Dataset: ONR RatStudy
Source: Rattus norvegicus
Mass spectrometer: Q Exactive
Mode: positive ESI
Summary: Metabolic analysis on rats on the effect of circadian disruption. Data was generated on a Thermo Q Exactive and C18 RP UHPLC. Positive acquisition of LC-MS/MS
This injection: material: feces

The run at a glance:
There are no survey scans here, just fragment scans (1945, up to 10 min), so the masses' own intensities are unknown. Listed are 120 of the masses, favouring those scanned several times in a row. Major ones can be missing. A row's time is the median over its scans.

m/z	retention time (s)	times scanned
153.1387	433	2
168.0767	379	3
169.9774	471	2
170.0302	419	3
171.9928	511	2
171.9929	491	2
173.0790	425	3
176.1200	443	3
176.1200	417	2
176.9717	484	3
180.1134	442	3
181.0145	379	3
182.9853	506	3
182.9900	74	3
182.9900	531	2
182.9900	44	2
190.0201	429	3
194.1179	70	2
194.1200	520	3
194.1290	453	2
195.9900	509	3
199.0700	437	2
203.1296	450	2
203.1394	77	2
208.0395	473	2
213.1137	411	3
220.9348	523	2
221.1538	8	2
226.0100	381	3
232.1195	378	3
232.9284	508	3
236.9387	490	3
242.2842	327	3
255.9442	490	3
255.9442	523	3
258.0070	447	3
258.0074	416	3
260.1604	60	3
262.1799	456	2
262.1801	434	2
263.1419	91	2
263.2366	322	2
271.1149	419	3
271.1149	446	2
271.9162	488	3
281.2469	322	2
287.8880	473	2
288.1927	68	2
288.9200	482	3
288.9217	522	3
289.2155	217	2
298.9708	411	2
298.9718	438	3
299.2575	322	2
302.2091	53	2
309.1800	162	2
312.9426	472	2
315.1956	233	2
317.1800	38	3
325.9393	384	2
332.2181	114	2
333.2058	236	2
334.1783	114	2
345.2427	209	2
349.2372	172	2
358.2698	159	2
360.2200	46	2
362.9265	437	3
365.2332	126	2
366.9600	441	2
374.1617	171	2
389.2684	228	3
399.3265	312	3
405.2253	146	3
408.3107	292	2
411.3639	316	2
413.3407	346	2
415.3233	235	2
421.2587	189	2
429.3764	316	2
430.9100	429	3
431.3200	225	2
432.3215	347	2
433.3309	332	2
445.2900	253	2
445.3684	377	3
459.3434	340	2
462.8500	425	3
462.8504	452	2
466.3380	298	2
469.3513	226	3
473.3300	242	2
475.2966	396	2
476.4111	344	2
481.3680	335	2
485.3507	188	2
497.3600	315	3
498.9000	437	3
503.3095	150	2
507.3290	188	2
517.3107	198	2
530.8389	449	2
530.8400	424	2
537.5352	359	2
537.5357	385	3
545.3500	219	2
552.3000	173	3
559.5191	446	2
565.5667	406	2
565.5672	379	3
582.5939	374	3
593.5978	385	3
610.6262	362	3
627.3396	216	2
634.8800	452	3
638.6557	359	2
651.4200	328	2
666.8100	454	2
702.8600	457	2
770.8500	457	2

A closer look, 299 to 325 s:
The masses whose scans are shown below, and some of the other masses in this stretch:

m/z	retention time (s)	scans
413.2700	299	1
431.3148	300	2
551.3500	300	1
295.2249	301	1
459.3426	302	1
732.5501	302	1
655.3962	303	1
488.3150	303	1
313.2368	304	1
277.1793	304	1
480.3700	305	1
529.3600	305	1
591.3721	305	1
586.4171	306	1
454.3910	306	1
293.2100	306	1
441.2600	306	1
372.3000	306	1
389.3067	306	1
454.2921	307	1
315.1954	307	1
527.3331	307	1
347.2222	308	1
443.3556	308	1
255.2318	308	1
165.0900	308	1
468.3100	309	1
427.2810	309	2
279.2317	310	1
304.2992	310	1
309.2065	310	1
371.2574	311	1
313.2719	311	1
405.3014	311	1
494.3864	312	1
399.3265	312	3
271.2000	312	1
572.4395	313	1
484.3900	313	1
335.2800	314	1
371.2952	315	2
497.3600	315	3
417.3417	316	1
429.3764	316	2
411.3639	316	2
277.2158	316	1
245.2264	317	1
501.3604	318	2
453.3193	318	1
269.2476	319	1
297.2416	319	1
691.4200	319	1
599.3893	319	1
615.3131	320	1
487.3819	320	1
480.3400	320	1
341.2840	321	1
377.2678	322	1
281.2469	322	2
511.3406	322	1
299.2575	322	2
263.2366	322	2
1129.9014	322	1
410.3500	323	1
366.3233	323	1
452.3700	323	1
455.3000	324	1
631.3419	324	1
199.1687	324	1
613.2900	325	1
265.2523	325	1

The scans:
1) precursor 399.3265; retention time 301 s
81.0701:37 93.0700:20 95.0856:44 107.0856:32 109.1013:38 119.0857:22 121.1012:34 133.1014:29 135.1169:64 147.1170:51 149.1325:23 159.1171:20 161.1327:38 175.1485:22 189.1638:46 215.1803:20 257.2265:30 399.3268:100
C27H43O2+; most likely C27H46O4 as [M+H-2H2O]+. No structure assigned.
Structure candidates, most likely first:
  3beta,7beta-Dihydroxy-5beta-cholestan-26-oic acid, CC(CCCC(C)C1CCC2C3C(O)CC4CC(O)CCC4(C)C3CCC12C)C(=O)O as [M+H-2H2O]+ 0.21
  3-hydroxy-5-cholestenoic acid, CC(CCCC(C)C1CCC2C3CC=C4CC(O)CCC4(C)C3CCC12C)C(=O)O as [M+H-H2O]+ 0.20
  not listed 0.59
Annotated peaks:
  81.0701 C6H9+
  93.0700 C7H9+
  95.0856 C7H11+
  107.0856 C8H11+
  109.1013 C8H13+
  119.0857 C9H11+
  121.1012 C9H13+
  133.1014 C10H13+
  135.1169 C10H15+
  147.1170 C11H15+
  149.1325 C11H17+
  159.1171 C12H15+
  161.1327 C12H17+
  175.1485 C13H19+
  189.1638 C14H21+
  215.1803 C16H23+
  257.2265 C19H29+
  399.3268 C27H43O2+ precursor

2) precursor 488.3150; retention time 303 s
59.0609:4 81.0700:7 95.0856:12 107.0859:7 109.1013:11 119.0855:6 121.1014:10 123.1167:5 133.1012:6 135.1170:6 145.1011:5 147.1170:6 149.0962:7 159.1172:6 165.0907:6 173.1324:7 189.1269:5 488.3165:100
Tentatively CSCCNC(=O)CCC(C)C1CCC2C3CCC4CC(O)CCC4(C)C3CC(O)C12C or a related isomer (C27H47NO3S, [M+Na]+). Another ion of the same compound would help confirm this.
Annotated peaks:
  81.0700 C6H9+
  95.0856 C7H11+
  107.0859 C8H11+
  109.1013 C8H13+
  119.0855 C9H11+
  121.1014 C9H13+
  123.1167 C9H15+
  133.1012 C10H13+
  135.1170 C10H15+
  145.1011 C11H13+
  147.1170 C11H15+
  149.0962 C10H13O+
  159.1172 C12H15+
  165.0907 C10H13O2+
  173.1324 C13H17+
  189.1269 C13H17O+
  488.3165 C27H47NNaO3S+ precursor

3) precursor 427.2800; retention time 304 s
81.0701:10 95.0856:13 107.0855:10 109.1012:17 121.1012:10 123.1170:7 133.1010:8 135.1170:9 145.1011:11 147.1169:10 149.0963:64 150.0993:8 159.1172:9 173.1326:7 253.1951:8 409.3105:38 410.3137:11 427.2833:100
C25H40NaO4+; most likely C25H40O4 as [M+Na]+. No structure assigned.
Annotated peaks:
  81.0701 C6H9+
  95.0856 C7H11+
  107.0855 C8H11+
  109.1012 C8H13+
  121.1012 C9H13+
  123.1170 C9H15+
  133.1010 C10H13+
  135.1170 C10H15+
  145.1011 C11H13+
  147.1169 C11H15+
  149.0963 C10H13O+
  159.1172 C12H15+
  173.1326 C13H17+
  253.1951 C19H25+
  427.2833 C25H40NaO4+ precursor

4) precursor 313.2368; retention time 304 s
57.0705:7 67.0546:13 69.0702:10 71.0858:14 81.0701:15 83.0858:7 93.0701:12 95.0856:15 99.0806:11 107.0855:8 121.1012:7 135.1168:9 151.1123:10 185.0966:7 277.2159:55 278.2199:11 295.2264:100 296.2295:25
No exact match. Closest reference: FA 18:1;O2 ([M+H-H2O]+ 297.2424), shifted by +15.9949 (+O). (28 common, 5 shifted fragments) That gives C18H33O4+. The formula is firmer than the structure.
Annotated peaks:
  57.0705 C4H9+
  67.0546 C5H7+
  69.0702 C5H9+
  71.0858 C5H11+
  81.0701 C6H9+
  83.0858 C6H11+
  93.0701 C7H9+
  95.0856 C7H11+
  99.0806 C6H11O+
  107.0855 C8H11+
  121.1012 C9H13+
  135.1168 C10H15+
  151.1123 C10H15O+
  277.2159 C18H29O2+
  295.2264 C18H31O3+

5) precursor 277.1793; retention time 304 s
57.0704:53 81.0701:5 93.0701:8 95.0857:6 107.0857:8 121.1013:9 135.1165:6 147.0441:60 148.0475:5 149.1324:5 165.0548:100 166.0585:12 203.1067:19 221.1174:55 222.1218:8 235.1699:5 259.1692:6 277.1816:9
Composition C17H25O3+; not identified further.
Annotated peaks:
  57.0704 C4H9+
  81.0701 C6H9+
  93.0701 C7H9+
  95.0857 C7H11+
  107.0857 C8H11+
  121.1013 C9H13+
  135.1165 C10H15+
  147.0441 C9H7O2+
  149.1324 C11H17+
  165.0548 C9H9O3+
  203.1067 C13H15O2+
  221.1174 C13H17O3+
  235.1699 C15H23O2+
  259.1692 C17H23O2+
  277.1816 C17H25O3+ precursor

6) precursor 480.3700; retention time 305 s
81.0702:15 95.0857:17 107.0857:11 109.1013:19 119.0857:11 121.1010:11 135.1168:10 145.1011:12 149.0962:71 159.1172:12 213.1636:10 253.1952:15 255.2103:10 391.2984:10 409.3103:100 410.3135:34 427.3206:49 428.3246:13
C28H50NO5+; most likely C28H46O5 as [M+NH4]+. No structure assigned. A better scan would help confirm this.
Annotated peaks:
  81.0702 C6H9+
  95.0857 C7H11+
  107.0857 C8H11+
  109.1013 C8H13+
  119.0857 C9H11+
  121.1010 C9H13+
  135.1168 C10H15+
  145.1011 C11H13+
  149.0962 C10H13O+
  159.1172 C12H15+
  213.1636 C16H21+
  253.1952 C19H25+
  255.2103 C19H27+
  391.2984 C28H39O+
  409.3103 C28H41O2+
  427.3206 C28H43O3+

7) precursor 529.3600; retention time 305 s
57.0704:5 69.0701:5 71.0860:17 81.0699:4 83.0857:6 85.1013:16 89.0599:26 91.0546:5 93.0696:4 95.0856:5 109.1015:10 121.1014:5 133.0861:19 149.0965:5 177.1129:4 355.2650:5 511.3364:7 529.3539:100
Fragments with one fitting formula: 121.1014 C9H13+, 109.1015 C8H13+, 95.0856 C7H11+, 93.0696 C7H9+, 91.0546 C7H7+, 89.0599 C4H9O2+, 85.1013 C6H13+, 83.0857 C6H11+, 81.0699 C6H9+, 71.0860 C5H11+, 69.0701 C5H9+, 57.0704 C4H9+. Commonly read as 91.0546 (benzyl or tropylium), 89.0599 (polyethylene glycol unit), though other structures fit. Formula candidates: C25H53O11+ 0.13. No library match.

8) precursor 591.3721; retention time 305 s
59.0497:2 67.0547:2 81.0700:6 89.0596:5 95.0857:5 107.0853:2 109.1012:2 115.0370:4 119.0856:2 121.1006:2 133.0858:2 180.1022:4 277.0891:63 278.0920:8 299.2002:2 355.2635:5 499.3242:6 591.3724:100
C28H56NaO11+; most likely C28H56O11 as [M+Na]+. No structure assigned. Another ion of the same compound would help confirm this.
Annotated peaks:
  81.0700 C6H9+
  89.0596 C4H9O2+
  95.0857 C7H11+
  115.0370 C3H8NaO3+
  277.0891 C9H18NaO8+
  591.3724 C28H56NaO11+ precursor

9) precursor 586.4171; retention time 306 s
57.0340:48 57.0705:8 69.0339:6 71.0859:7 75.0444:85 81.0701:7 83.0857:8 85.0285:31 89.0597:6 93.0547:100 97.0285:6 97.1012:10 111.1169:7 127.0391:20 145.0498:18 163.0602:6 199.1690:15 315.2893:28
Appears at about the same time as scan 8, and the two masses fit one molecule, C28H56O11, as [M+Na]+ there and [M+NH4]+ here. So this ion is probably C28H60NO11+.
Annotated peaks:
  57.0340 C3H5O+
  57.0705 C4H9+
  69.0339 C4H5O+
  71.0859 C5H11+
  75.0444 C3H7O2+
  81.0701 C6H9+
  83.0857 C6H11+
  85.0285 C4H5O2+
  89.0597 C4H9O2+
  93.0547 C3H9O3+
  97.0285 C5H5O2+
  97.1012 C7H13+
  111.1169 C8H15+
  127.0391 C6H7O3+
  145.0498 C6H9O4+
  163.0602 C6H11O5+
  199.1690 C12H23O2+
  315.2893 C19H39O3+

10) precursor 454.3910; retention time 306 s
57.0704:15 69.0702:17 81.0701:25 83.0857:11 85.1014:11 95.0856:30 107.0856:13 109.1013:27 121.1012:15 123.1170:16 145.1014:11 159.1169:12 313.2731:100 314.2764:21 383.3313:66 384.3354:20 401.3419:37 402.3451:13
Composition C27H52NO4+; not identified further.
Annotated peaks:
  57.0704 C4H9+
  69.0702 C5H9+
  81.0701 C6H9+
  83.0857 C6H11+
  85.1014 C6H13+
  95.0856 C7H11+
  107.0856 C8H11+
  109.1013 C8H13+
  121.1012 C9H13+
  123.1170 C9H15+
  145.1014 C11H13+
  159.1169 C12H15+
  313.2731 C19H37O3+
  383.3313 C27H43O+
  401.3419 C27H45O2+

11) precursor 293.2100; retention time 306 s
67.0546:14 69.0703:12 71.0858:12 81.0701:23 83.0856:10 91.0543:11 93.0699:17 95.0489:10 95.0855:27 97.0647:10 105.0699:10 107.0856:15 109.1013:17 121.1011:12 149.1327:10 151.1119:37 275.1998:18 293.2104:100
Composition C18H29O3+; not identified further.
Annotated peaks:
  67.0546 C5H7+
  69.0703 C5H9+
  71.0858 C5H11+
  81.0701 C6H9+
  83.0856 C6H11+
  91.0543 C7H7+
  93.0699 C7H9+
  95.0489 C6H7O+
  95.0855 C7H11+
  97.0647 C6H9O+
  105.0699 C8H9+
  107.0856 C8H11+
  109.1013 C8H13+
  121.1011 C9H13+
  149.1327 C11H17+
  151.1119 C10H15O+
  275.1998 C18H27O2+
  293.2104 C18H29O3+ precursor

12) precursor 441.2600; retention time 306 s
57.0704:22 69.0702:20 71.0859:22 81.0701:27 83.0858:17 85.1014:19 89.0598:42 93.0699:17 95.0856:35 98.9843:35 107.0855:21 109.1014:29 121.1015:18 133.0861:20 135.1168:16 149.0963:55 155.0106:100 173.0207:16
Tentatively the lipid LPG O-14:1 (C20H41O8P, [M+H]+).
Annotated peaks:
  57.0704 C4H9+
  69.0702 C5H9+
  71.0859 C5H11+
  81.0701 C6H9+
  83.0858 C6H11+
  85.1014 C6H13+
  89.0598 C4H9O2+
  93.0699 C7H9+
  95.0856 C7H11+
  98.9843 H4O4P+
  107.0855 C8H11+
  109.1014 C8H13+
  121.1015 C9H13+
  133.0861 C6H13O3+
  135.1168 C10H15+
  149.0963 C10H13O+
  155.0106 C3H8O5P+
  173.0207 C3H10O6P+

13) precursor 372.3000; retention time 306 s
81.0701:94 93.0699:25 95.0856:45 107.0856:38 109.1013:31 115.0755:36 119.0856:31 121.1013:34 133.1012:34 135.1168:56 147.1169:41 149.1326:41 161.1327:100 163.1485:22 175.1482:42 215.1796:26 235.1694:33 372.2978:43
Fragments with one fitting formula: 163.1485 C12H19+, 161.1327 C12H17+, 149.1326 C11H17+, 147.1169 C11H15+, 135.1168 C10H15+, 133.1012 C10H13+, 121.1013 C9H13+, 119.0856 C9H11+, 109.1013 C8H13+, 107.0856 C8H11+, 95.0856 C7H11+, 93.0699 C7H9+, 81.0701 C6H9+. Formula candidates: C23H38N3O+ 0.22. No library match.

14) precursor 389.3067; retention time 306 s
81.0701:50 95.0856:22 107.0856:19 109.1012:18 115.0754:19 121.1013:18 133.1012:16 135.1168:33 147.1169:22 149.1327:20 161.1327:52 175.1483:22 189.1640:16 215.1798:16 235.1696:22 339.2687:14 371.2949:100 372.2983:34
Composition C25H41O3+; not identified further.
Structure candidates, most likely first:
  COC(=O)CCC(C)C1CCC2C3CC(O)C4CC(O)CCC4(C)C3CCC12C as [M+H-H2O]+ 0.18
  COC(=O)CCC(C)C1CCC2C3CC=C4CC(O)CCC4(C)C3CCC12C as [M+H]+ 0.08
  not listed 0.74
Annotated peaks:
  81.0701 C6H9+
  95.0856 C7H11+
  107.0856 C8H11+
  109.1012 C8H13+
  115.0754 C6H11O2+
  121.1013 C9H13+
  133.1012 C10H13+
  135.1168 C10H15+
  147.1169 C11H15+
  149.1327 C11H17+
  161.1327 C12H17+
  175.1483 C13H19+
  189.1640 C14H21+
  215.1798 C16H23+
  235.1696 C15H23O2+
  339.2687 C24H35O+
  371.2949 C25H39O2+

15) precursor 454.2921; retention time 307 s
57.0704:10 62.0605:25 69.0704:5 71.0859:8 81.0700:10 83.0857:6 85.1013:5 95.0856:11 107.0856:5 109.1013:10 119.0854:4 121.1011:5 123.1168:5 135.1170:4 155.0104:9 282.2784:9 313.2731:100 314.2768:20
LPE 16:0, C21H44NO7P, [M+H]+; lysophosphatidylethanolamine by its class-specific fragments.
Annotated peaks:
  57.0704 C4H9+
  62.0605 C2H8NO+
  69.0704 C5H9+
  71.0859 C5H11+
  81.0700 C6H9+
  83.0857 C6H11+
  85.1013 C6H13+
  95.0856 C7H11+
  107.0856 C8H11+
  109.1013 C8H13+
  121.1011 C9H13+
  123.1168 C9H15+
  135.1170 C10H15+
  155.0104 C3H8O5P+
  282.2784 C18H36NO+
  313.2731 C19H37O3+

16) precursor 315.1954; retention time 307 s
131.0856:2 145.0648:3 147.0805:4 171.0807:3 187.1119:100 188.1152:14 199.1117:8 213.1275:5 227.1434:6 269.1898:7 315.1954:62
1,4a-dimethyl-9-oxo-7-propan-2-yl-3,4,10,10a-tetrahydro-2H-phenanthrene-1-carboxylic acid, C20H26O3, [M+H]+, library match (level 2). SMILES CC(C)c1ccc2c(c1)C(=O)CC1C(C)(C(=O)O)CCCC21C.
Annotated peaks:
  131.0856 C10H11+
  145.0648 C10H9O+
  147.0805 C10H11O+
  171.0807 C12H11O+
  187.1119 C13H15O+
  199.1117 C14H15O+
  213.1275 C15H17O+
  227.1434 C16H19O+
  269.1898 C19H25O+
  315.1954 C20H27O3+ precursor

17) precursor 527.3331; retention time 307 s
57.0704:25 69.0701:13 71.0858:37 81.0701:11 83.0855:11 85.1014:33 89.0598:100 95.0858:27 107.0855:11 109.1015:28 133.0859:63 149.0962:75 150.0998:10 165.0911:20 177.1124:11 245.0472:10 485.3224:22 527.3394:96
Precursor loses C2H2O to 485.3224. Fragments with one fitting formula: 109.1015 C8H13+, 107.0855 C8H11+, 95.0858 C7H11+, 89.0598 C4H9O2+, 85.1014 C6H13+, 83.0855 C6H11+, 81.0701 C6H9+, 71.0858 C5H11+, 69.0701 C5H9+, 57.0704 C4H9+. Commonly read as 89.0598 (polyethylene glycol unit), though other structures fit. Formula candidates: C27H47N2O8+ 0.16. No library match.

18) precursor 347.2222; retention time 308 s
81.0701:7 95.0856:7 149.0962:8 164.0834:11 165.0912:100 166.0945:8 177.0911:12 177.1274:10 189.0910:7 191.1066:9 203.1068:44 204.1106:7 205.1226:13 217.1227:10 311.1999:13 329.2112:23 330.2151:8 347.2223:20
C21H31O4+; most likely C21H30O4 as [M+H]+. No structure assigned.
Structure candidates for C21H30O4 [M+H]+, most likely first:
  Cc1c(C)c2c(c(C)c1O)C=CC(C)(CCCC(C)CCC(=O)O)O2 (in silico) 0.13
  not listed 0.87
Annotated peaks:
  81.0701 C6H9+
  95.0856 C7H11+
  149.0962 C10H13O+
  164.0834 C10H12O2+•
  165.0912 C10H13O2+
  177.0911 C11H13O2+
  177.1274 C12H17O+
  189.0910 C12H13O2+
  191.1066 C12H15O2+
  203.1068 C13H15O2+
  205.1226 C13H17O2+
  217.1227 C14H17O2+
  311.1999 C21H27O2+
  329.2112 C21H29O3+
  347.2223 C21H31O4+ precursor

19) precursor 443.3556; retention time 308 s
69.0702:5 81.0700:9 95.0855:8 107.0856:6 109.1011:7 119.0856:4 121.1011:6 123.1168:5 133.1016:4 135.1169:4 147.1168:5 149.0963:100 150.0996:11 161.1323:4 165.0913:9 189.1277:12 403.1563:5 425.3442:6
Composition C29H47O3+; not identified further.
Annotated peaks:
  69.0702 C5H9+
  81.0700 C6H9+
  95.0855 C7H11+
  107.0856 C8H11+
  109.1011 C8H13+
  119.0856 C9H11+
  121.1011 C9H13+
  123.1168 C9H15+
  135.1169 C10H15+
  147.1168 C11H15+
  149.0963 C10H13O+
  165.0913 C10H13O2+
  189.1277 C13H17O+
  425.3442 C29H45O2+

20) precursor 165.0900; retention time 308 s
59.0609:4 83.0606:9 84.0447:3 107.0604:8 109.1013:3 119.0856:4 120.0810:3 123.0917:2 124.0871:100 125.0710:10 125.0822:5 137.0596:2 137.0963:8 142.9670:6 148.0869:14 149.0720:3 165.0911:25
C10H13O2+; most likely C10H12O2 as [M+H]+. No structure assigned.

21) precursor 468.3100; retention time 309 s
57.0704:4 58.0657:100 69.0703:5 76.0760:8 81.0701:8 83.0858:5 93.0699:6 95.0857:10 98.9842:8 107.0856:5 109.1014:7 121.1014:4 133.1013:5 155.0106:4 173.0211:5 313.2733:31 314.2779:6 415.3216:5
Fragments with one fitting formula: 109.1014 C8H13+, 95.0857 C7H11+, 93.0699 C7H9+, 83.0858 C6H11+, 81.0701 C6H9+, 76.0760 C3H10NO+, 69.0703 C5H9+, 58.0657 C3H8N+. Formula candidates: C22H47NO7P+ 0.24. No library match. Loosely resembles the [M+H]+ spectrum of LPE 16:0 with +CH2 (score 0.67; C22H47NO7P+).

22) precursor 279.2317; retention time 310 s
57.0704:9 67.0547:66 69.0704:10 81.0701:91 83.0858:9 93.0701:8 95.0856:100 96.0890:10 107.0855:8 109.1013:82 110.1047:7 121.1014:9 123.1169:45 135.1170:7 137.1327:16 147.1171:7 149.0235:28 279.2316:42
Composition C18H31O2+; not identified further.
Annotated peaks:
  57.0704 C4H9+
  67.0547 C5H7+
  69.0704 C5H9+
  81.0701 C6H9+
  83.0858 C6H11+
  93.0701 C7H9+
  95.0856 C7H11+
  107.0855 C8H11+
  109.1013 C8H13+
  121.1014 C9H13+
  123.1169 C9H15+
  135.1170 C10H15+
  137.1327 C10H17+
  147.1171 C11H15+
  279.2316 C18H31O2+ precursor

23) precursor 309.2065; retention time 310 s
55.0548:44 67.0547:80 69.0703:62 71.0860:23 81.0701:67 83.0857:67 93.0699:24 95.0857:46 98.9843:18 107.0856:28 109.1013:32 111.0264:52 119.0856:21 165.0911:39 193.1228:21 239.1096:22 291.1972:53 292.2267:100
Composition C18H29O4+; not identified further.
Annotated peaks:
  55.0548 C4H7+
  67.0547 C5H7+
  69.0703 C5H9+
  71.0860 C5H11+
  81.0701 C6H9+
  83.0857 C6H11+
  93.0699 C7H9+
  95.0857 C7H11+
  107.0856 C8H11+
  109.1013 C8H13+
  119.0856 C9H11+
  165.0911 C10H13O2+
  193.1228 C12H17O2+
  291.1972 C18H27O3+

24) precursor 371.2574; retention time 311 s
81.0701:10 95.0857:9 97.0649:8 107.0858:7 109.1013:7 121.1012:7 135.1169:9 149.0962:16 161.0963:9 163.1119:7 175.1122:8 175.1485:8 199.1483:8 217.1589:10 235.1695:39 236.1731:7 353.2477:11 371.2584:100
Composition C24H35O3+; not identified further.
Annotated peaks:
  81.0701 C6H9+
  95.0857 C7H11+
  97.0649 C6H9O+
  107.0858 C8H11+
  109.1013 C8H13+
  121.1012 C9H13+
  135.1169 C10H15+
  149.0962 C10H13O+
  161.0963 C11H13O+
  163.1119 C11H15O+
  175.1122 C12H15O+
  175.1485 C13H19+
  199.1483 C15H19+
  217.1589 C15H21O+
  235.1695 C15H23O2+
  353.2477 C24H33O2+
  371.2584 C24H35O3+ precursor

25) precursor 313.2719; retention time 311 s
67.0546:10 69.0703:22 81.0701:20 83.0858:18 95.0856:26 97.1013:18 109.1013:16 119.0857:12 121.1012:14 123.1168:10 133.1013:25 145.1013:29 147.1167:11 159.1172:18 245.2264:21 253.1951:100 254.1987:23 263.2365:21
Composition C19H37O3+; not identified further. May be an in-source fragment.
Annotated peaks:
  67.0546 C5H7+
  69.0703 C5H9+
  81.0701 C6H9+
  83.0858 C6H11+
  95.0856 C7H11+
  97.1013 C7H13+
  109.1013 C8H13+
  119.0857 C9H11+
  121.1012 C9H13+
  123.1168 C9H15+
  133.1013 C10H13+
  145.1013 C11H13+
  147.1167 C11H15+
  159.1172 C12H15+
  245.2264 C18H29+
  263.2365 C18H31O+

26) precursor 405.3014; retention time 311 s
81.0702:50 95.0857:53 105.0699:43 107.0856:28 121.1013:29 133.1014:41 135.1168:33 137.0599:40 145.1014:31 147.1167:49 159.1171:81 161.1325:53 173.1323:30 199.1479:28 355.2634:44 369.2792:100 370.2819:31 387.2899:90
Elutes with scan 3, and together they fit one molecule, C25H40O4, as [M+Na]+ there and [M+H]+ here. C25H40O4, [M+H]+: COC(=O)CCC(C)C1CCC2C3CC(=O)C4CC(O)CCC4(C)C3CCC12C or an isomer (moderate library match).
Annotated peaks:
  81.0702 C6H9+
  95.0857 C7H11+
  105.0699 C8H9+
  107.0856 C8H11+
  121.1013 C9H13+
  133.1014 C10H13+
  135.1168 C10H15+
  145.1014 C11H13+
  147.1167 C11H15+
  159.1171 C12H15+
  161.1325 C12H17+
  173.1323 C13H17+
  199.1479 C15H19+
  355.2634 C24H35O2+
  369.2792 C25H37O2+
  387.2899 C25H39O3+

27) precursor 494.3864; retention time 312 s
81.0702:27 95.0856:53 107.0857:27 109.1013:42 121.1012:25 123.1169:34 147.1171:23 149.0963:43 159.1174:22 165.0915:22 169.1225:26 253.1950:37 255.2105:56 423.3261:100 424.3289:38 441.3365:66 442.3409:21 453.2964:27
C29H52NO5+; most likely C29H48O5 as [M+NH4]+. No structure assigned.
Structure candidates for C29H48O5 [M+NH4]+, most likely first:
  CC(C)C1CC(=O)OC(C(C)C2CCC3C4C(O)C(O)C5CC(O)CCC5(C)C4CCC23C)C1 0.10
  not listed 0.90
Annotated peaks:
  81.0702 C6H9+
  95.0856 C7H11+
  107.0857 C8H11+
  109.1013 C8H13+
  121.1012 C9H13+
  123.1169 C9H15+
  147.1171 C11H15+
  149.0963 C10H13O+
  159.1174 C12H15+
  165.0915 C10H13O2+
  169.1225 C10H17O2+
  253.1950 C19H25+
  255.2105 C19H27+
  423.3261 C29H43O2+
  441.3365 C29H45O3+

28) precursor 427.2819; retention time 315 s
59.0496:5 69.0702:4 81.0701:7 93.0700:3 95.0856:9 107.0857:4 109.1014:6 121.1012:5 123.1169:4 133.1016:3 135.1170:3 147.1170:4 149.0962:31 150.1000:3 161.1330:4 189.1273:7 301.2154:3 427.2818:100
Elutes with scan 26, and together they fit one molecule, C25H40O4, as [M+H]+ there and [M+Na]+ here. That would make the ion C25H40NaO4+.
Annotated peaks:
  59.0496 C3H7O+
  69.0702 C5H9+
  81.0701 C6H9+
  93.0700 C7H9+
  95.0856 C7H11+
  107.0857 C8H11+
  109.1014 C8H13+
  121.1012 C9H13+
  123.1169 C9H15+
  133.1016 C10H13+
  135.1170 C10H15+
  147.1170 C11H15+
  149.0962 C10H13O+
  161.1330 C12H17+
  189.1273 C13H17O+
  427.2818 C25H40NaO4+ precursor

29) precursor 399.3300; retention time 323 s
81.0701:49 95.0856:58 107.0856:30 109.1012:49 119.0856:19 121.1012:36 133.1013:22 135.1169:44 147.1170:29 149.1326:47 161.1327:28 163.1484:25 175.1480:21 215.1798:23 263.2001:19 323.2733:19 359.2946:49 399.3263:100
Fragments with one fitting formula: 163.1484 C12H19+, 161.1327 C12H17+, 149.1326 C11H17+, 147.1170 C11H15+, 135.1169 C10H15+, 133.1013 C10H13+, 121.1012 C9H13+, 119.0856 C9H11+, 109.1012 C8H13+, 107.0856 C8H11+, 95.0856 C7H11+, 81.0701 C6H9+. No confident formula. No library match.

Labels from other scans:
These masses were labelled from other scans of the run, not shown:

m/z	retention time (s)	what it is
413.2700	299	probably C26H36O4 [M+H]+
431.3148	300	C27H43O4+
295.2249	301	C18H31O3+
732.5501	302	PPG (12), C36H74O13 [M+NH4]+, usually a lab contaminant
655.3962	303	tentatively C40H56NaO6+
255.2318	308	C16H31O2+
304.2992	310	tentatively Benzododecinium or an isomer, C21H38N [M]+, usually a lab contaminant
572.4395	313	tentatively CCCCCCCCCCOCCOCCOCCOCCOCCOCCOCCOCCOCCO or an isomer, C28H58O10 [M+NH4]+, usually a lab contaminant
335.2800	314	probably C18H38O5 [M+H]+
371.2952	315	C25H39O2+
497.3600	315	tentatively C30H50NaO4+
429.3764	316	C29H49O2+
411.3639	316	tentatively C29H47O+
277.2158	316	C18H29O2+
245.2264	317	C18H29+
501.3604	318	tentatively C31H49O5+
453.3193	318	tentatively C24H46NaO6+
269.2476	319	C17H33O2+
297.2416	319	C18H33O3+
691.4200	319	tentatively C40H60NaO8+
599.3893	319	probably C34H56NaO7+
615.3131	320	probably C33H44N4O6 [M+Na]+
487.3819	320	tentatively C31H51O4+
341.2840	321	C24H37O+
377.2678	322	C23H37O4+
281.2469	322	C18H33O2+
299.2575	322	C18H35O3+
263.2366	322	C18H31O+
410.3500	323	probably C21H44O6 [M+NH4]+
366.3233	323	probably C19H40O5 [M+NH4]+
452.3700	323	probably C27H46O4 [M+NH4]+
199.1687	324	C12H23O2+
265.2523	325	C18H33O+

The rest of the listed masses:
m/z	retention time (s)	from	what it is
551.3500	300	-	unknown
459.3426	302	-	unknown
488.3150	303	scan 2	tentatively CSCCNC(=O)CCC(C)C1CCC2C3CCC4CC(O)CCC4(C)C3CC(O)C12C or an isomer, C27H47NO3S [M+Na]+
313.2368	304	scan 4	C18H33O4+
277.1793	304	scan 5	C17H25O3+
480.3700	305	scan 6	probably C28H46O5 [M+NH4]+
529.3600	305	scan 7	unknown
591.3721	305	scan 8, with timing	probably [M+Na]+ of the molecule that gives 586.4171 (C28H56O11)
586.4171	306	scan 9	probably C28H56O11 [M+NH4]+
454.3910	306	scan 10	C27H52NO4+
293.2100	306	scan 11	C18H29O3+
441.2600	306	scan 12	tentatively LPG O-14:1, C20H41O8P [M+H]+
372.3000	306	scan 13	unknown
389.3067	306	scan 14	C25H41O3+
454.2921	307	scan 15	LPE 16:0, C21H44NO7P [M+H]+
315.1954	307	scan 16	putatively 1,4a-dimethyl-9-oxo-7-propan-2-yl-3,4,10,10a-tetrahydro-2H-phenanthrene-1-carboxylic acid, C20H26O3 [M+H]+
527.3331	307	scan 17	unknown
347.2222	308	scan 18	probably C21H30O4 [M+H]+
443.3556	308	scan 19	C29H47O3+
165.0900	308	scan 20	probably C10H12O2 [M+H]+
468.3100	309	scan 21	unknown
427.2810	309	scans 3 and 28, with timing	probably [M+Na]+ of the molecule that gives 405.3014 (C25H40O4)
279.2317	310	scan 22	C18H31O2+
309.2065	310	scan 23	C18H29O4+
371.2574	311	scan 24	C24H35O3+
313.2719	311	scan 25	C19H37O3+
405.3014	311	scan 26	tentatively COC(=O)CCC(C)C1CCC2C3CC(=O)C4CC(O)CCC4(C)C3CCC12C or an isomer, C25H40O4 [M+H]+
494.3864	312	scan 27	probably C29H48O5 [M+NH4]+
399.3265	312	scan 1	probably C27H46O4 [M+H-2H2O]+
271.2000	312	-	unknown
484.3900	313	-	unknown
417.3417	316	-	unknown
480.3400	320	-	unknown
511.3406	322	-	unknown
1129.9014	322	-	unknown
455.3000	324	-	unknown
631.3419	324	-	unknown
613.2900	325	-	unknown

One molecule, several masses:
- At 306 s, 2 masses probably come from one molecule, C28H56O11: 586.4171 [M+NH4]+ and 591.3721 [M+Na]+.
- At 311 s, 2 masses probably come from one molecule, tentatively COC(=O)CCC(C)C1CCC2C3CC(=O)C4CC(O)CCC4(C)C3CCC12C or an isomer (C25H40O4): 405.3014 [M+H]+ and 427.2810 [M+Na]+.